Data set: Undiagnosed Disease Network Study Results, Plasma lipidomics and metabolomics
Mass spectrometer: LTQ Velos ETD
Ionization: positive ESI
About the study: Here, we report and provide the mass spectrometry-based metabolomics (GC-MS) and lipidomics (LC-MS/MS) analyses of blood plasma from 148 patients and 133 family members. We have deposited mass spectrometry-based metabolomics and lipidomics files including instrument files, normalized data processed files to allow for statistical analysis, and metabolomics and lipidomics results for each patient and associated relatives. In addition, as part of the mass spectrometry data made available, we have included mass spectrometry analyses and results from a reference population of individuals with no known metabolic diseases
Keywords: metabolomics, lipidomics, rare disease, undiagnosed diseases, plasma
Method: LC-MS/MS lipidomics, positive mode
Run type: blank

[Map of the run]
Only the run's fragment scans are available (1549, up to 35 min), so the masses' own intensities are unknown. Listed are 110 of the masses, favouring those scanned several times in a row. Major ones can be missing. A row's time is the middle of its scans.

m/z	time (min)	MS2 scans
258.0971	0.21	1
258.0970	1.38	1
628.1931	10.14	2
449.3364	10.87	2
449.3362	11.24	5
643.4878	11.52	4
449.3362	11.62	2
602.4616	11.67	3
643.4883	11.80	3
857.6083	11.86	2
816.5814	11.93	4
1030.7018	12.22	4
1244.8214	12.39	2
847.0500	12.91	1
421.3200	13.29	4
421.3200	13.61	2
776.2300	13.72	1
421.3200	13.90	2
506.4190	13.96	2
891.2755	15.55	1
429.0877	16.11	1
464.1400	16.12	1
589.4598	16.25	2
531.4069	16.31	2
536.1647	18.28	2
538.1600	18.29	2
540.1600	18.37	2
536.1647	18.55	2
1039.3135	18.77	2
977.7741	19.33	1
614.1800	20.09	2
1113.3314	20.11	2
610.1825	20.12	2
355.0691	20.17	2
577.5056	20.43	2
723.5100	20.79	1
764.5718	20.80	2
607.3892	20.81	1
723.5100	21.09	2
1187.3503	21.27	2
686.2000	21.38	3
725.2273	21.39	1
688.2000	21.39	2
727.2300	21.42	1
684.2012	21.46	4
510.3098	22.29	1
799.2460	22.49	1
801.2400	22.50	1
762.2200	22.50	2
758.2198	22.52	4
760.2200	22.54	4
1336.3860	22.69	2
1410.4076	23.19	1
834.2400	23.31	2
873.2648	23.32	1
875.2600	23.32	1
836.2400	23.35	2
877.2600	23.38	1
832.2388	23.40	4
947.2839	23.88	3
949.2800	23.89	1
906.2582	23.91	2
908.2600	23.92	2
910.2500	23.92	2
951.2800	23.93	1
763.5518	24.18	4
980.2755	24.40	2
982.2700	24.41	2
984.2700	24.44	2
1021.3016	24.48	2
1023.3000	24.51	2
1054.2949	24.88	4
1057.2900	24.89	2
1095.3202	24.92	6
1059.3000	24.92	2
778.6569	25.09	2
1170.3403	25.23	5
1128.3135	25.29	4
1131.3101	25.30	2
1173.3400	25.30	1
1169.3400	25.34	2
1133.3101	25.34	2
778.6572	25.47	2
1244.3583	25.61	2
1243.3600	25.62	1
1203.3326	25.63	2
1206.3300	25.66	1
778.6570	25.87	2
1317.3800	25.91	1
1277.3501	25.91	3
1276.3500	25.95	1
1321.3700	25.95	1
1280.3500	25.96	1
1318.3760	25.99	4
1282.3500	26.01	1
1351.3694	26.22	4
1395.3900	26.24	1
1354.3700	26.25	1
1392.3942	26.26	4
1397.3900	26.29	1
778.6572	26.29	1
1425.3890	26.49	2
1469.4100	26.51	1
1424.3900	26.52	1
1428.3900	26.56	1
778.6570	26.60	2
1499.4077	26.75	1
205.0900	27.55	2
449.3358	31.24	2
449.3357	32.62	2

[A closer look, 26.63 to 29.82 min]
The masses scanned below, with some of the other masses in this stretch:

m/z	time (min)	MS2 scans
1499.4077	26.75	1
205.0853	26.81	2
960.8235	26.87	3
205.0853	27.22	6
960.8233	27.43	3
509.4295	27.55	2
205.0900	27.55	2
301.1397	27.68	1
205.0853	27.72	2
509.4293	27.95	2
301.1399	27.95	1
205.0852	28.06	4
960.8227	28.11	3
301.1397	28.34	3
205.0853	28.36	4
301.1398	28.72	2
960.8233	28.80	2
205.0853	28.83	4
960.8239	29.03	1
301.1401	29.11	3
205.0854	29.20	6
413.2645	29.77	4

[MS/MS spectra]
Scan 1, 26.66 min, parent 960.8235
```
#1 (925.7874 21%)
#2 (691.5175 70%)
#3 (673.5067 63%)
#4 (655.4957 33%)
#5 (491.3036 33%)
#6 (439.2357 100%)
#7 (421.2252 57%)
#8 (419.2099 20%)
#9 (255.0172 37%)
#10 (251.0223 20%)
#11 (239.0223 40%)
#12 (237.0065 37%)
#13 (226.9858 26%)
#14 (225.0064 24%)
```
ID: Losses from the precursor: H2O + NH3 to 925.7874.

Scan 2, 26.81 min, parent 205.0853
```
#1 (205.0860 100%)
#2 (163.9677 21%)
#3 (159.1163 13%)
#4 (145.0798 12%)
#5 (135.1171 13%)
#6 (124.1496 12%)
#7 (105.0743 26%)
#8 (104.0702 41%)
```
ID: Best ion formula, uncertain: C12H13O3+. A better scan would help confirm this.

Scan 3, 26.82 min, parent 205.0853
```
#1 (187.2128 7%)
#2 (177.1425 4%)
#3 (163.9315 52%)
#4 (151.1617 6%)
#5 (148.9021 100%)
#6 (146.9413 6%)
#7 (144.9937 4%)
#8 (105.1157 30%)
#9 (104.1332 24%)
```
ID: Best ion formula, uncertain: C12H13O3+. A better scan would help confirm this. Some main peaks are unassigned, so the spectrum may be mixed.

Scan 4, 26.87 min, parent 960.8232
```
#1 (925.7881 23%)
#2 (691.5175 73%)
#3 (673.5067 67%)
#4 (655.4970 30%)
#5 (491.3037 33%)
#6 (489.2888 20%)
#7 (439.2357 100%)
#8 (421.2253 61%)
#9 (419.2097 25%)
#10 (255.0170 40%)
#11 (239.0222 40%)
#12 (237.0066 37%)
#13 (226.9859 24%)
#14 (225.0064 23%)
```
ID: Losses from the precursor: H2O + NH3 to 925.7881.

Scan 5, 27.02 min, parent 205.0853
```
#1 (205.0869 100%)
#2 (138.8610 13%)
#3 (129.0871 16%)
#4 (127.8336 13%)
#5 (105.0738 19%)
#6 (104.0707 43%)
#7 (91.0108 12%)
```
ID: Best ion formula, uncertain: C12H13O3+. A better scan would help confirm this.

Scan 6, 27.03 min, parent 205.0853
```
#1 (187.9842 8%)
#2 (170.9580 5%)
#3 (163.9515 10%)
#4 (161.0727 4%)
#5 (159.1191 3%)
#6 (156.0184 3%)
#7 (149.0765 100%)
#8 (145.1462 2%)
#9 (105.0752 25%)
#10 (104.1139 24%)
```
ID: Best ion formula, uncertain: C12H13O3+. A better scan would help confirm this. Some main peaks are unassigned, so the spectrum may be mixed.

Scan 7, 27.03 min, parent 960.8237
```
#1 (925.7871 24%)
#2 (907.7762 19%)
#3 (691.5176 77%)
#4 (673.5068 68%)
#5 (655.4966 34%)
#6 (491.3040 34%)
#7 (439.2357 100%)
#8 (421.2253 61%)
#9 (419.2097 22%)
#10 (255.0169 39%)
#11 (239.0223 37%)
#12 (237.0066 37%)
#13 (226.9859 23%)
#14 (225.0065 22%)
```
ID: Losses from the precursor: H2O + NH3 to 925.7871.

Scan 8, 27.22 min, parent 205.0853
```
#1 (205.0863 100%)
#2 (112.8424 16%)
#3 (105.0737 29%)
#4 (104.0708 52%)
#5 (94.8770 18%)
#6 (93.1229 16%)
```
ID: Best ion formula, uncertain: C12H13O3+. A better scan would help confirm this.

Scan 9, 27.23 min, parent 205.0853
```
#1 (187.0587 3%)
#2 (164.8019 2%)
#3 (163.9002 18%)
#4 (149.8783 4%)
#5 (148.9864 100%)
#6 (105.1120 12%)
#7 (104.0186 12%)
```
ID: Best ion formula, uncertain: C12H13O3+. A better scan would help confirm this. Some main peaks are unassigned, so the spectrum may be mixed.

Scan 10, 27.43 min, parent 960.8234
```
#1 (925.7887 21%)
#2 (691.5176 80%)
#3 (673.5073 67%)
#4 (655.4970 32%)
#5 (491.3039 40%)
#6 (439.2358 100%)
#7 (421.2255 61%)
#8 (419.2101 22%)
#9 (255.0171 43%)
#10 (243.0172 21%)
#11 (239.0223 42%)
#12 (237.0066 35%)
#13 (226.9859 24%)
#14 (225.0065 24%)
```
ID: Losses from the precursor: H2O + NH3 to 925.7887.

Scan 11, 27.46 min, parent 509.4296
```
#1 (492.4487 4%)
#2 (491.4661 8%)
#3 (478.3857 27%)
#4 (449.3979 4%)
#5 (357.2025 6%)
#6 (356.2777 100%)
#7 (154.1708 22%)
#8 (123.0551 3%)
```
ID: Candidate ion formulas, none certain: C30H57N2O4+ 0.68. Assuming C30H57N2O4+: assigned ions: 478.3857 C29H52NO4+, 356.2777 C20H38NO4+. Losses from the precursor: CH5N to 478.3857.

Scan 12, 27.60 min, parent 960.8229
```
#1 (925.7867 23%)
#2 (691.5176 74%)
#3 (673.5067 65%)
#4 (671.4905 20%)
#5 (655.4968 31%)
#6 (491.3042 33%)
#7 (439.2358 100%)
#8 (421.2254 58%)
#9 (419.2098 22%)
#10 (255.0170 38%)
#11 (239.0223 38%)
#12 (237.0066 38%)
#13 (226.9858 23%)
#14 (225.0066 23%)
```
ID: Losses from the precursor: H2O + NH3 to 925.7867.

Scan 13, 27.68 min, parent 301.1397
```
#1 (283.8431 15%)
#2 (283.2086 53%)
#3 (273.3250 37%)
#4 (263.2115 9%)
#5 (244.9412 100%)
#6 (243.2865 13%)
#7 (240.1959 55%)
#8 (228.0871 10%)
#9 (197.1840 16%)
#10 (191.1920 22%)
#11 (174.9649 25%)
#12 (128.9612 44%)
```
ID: Best ion formula, uncertain: C16H22NaO4+. A better scan would help confirm this.

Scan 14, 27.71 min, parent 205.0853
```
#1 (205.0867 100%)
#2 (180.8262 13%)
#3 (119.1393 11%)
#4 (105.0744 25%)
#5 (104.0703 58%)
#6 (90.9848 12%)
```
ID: Likely siloxane background ion. A better scan would help confirm this. (p = 0.89)

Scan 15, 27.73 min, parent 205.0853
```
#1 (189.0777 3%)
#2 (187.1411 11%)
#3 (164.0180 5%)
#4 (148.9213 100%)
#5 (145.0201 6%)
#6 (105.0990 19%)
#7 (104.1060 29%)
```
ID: Likely siloxane background ion. A better scan would help confirm this. (p = 0.91)

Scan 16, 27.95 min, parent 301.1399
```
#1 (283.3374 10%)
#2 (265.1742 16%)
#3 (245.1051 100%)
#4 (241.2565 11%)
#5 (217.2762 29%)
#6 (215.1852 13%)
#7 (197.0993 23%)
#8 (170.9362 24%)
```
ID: Best ion formula, uncertain: C16H22NaO4+. A better scan would help confirm this.

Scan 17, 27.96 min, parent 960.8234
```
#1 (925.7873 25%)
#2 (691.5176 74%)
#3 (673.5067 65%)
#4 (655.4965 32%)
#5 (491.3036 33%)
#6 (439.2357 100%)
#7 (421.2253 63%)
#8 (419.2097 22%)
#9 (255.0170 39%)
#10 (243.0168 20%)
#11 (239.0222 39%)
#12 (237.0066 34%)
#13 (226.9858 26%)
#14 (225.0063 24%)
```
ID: Losses from the precursor: H2O + NH3 to 925.7873.

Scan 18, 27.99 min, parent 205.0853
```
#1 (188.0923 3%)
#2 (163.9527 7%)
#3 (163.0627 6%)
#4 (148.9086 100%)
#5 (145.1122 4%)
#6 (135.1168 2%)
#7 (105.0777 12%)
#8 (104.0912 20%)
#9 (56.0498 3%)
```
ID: Ion formula C12H13O3+; adduct and structure open. A better scan would help confirm this. Some main peaks are unassigned, so the spectrum may be mixed.

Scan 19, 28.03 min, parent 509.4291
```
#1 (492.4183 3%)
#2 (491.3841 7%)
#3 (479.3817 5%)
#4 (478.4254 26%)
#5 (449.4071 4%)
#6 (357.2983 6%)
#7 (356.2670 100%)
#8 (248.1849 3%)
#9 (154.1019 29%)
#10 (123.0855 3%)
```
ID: Candidate ion formulas, none certain: C30H57N2O4+ 0.18.

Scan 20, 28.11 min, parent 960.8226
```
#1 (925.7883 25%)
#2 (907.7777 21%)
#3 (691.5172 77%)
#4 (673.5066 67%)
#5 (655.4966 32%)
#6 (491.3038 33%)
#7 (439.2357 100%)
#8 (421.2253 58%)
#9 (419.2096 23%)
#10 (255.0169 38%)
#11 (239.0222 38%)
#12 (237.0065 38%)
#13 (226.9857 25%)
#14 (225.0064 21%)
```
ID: Losses from the precursor: H2O + NH3 to 925.7883.

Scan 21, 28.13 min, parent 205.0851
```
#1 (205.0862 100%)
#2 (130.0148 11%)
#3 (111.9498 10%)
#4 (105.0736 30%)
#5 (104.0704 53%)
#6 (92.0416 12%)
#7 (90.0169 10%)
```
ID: Best ion formula, uncertain: C12H13O3+. A better scan would help confirm this.

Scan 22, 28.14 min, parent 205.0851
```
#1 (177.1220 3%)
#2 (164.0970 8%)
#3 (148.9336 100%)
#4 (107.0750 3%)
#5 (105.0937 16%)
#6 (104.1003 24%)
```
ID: Best ion formula, uncertain: C12H13O3+. A better scan would help confirm this. Some main peaks are unassigned, so the spectrum may be mixed.

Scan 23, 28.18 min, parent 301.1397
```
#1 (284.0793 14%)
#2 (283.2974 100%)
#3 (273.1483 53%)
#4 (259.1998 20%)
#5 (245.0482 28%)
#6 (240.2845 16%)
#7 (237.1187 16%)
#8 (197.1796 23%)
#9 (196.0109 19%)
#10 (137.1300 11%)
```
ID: Best ion formula, uncertain: C16H22NaO4+. A better scan would help confirm this.

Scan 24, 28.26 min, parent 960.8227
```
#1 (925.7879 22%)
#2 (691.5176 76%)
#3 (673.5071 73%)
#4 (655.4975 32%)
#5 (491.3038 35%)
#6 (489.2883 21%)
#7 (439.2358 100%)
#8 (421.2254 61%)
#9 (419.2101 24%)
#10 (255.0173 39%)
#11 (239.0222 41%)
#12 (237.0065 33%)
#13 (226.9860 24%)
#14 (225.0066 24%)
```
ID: Losses from the precursor: H2O + NH3 to 925.7879.

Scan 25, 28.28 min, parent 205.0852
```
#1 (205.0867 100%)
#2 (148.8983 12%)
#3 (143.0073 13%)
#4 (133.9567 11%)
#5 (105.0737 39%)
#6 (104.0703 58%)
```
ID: Ion formula C12H13O3+; adduct and structure open. A better scan would help confirm this.

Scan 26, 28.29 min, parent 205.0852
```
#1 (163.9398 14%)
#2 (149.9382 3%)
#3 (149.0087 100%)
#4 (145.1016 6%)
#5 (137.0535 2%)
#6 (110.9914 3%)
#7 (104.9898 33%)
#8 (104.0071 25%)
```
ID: Ion formula C12H13O3+; adduct and structure open. A better scan would help confirm this. Some main peaks are unassigned, so the spectrum may be mixed.

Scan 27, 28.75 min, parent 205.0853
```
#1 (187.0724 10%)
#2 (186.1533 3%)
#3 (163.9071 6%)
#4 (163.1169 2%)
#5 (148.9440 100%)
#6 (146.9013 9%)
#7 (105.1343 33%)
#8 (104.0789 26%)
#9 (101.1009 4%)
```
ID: Best ion formula, uncertain: C12H13O3+. A better scan would help confirm this. Some main peaks are unassigned, so the spectrum may be mixed.

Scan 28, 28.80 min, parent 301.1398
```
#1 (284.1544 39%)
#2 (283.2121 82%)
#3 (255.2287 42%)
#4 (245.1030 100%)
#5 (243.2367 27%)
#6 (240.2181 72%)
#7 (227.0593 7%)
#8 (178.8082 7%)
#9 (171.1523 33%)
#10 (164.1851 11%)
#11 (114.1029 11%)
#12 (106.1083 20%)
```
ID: Best ion formula, uncertain: C16H22NaO4+. A better scan would help confirm this.

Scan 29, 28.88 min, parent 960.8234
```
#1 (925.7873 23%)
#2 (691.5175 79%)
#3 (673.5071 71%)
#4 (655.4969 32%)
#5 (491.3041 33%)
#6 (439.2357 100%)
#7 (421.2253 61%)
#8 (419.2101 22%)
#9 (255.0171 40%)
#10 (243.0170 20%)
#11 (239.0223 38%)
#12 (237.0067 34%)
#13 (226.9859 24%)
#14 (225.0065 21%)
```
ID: Best ion formula, uncertain: C57H111NNaO8+. Another ion of the same compound would help confirm this.

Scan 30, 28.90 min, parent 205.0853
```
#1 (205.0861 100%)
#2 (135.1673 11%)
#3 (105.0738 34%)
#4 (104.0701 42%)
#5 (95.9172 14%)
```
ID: Ion formula C12H13O3+; adduct and structure open. A better scan would help confirm this.

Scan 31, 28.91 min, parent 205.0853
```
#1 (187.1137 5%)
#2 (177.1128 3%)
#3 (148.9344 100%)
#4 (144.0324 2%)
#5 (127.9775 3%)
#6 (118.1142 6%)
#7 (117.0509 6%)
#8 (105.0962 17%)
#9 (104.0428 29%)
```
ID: Ion formula C12H13O3+; adduct and structure open. A better scan would help confirm this. Some main peaks are unassigned, so the spectrum may be mixed.

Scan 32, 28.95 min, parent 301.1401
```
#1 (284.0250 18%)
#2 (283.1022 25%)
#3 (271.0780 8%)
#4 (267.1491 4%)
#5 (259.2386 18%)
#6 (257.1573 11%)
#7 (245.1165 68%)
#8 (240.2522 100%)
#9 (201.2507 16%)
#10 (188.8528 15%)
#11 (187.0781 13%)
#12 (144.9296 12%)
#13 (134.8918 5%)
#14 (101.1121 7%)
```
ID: Best ion formula, uncertain: C16H22NaO4+. A better scan would help confirm this.

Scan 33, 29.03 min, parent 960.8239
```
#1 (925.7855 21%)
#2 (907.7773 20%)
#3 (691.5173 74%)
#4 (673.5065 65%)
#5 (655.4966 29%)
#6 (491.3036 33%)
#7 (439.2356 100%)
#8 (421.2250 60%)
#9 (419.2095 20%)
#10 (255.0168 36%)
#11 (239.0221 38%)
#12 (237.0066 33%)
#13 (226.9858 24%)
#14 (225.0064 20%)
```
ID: Losses from the precursor: H2O + NH3 to 925.7855.

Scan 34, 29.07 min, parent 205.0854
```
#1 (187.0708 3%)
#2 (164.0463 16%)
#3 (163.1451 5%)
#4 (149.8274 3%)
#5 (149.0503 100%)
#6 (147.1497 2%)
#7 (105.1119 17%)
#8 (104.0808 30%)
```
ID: Ion formula C12H13O3+; adduct and structure open. A better scan would help confirm this. Some main peaks are unassigned, so the spectrum may be mixed.

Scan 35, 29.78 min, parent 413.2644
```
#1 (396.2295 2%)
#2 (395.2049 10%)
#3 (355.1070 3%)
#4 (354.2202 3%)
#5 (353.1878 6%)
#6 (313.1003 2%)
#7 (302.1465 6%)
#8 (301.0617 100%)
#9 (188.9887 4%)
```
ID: Best ion formula, uncertain: C24H38NaO4+. Another ion of the same compound would help confirm this.

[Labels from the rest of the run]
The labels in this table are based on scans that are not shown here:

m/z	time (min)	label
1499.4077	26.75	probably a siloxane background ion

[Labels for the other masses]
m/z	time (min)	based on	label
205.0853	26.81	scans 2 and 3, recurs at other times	tentatively C12H13O3+ (perhaps background, or a peak's tail)
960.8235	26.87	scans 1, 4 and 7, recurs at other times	unknown (perhaps background, or a peak's tail)
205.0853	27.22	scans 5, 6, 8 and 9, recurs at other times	tentatively C12H13O3+ (perhaps background, or a peak's tail)
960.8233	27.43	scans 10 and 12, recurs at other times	unknown (perhaps background, or a peak's tail)
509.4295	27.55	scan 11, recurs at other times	unknown (perhaps background, or a peak's tail)
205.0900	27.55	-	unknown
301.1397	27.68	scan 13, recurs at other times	tentatively C16H22NaO4+ (perhaps background, or a peak's tail)
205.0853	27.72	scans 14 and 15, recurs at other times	probably a siloxane background ion (perhaps background, or a peak's tail)
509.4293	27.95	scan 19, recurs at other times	unknown (perhaps background, or a peak's tail)
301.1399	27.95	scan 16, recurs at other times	tentatively C16H22NaO4+ (perhaps background, or a peak's tail)
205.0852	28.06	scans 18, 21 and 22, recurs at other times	probably C12H13O3+ (the spectrum may be mixed) (perhaps background, or a peak's tail)
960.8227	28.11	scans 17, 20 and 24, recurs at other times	unknown (perhaps background, or a peak's tail)
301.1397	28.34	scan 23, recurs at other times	tentatively C16H22NaO4+ (perhaps background, or a peak's tail)
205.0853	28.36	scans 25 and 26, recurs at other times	probably C12H13O3+ (perhaps background, or a peak's tail)
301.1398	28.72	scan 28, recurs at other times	tentatively C16H22NaO4+ (perhaps background, or a peak's tail)
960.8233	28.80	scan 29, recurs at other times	tentatively C57H111NNaO8+ (perhaps background, or a peak's tail)
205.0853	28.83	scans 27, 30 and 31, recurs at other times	tentatively C12H13O3+ (the spectrum may be mixed) (perhaps background, or a peak's tail)
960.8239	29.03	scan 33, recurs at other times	unknown (perhaps background, or a peak's tail)
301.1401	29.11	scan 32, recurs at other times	tentatively C16H22NaO4+ (perhaps background, or a peak's tail)
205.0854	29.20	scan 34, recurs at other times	probably C12H13O3+ (the spectrum may be mixed) (perhaps background, or a peak's tail)
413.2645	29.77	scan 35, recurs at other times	tentatively C24H38NaO4+ (perhaps background, or a peak's tail)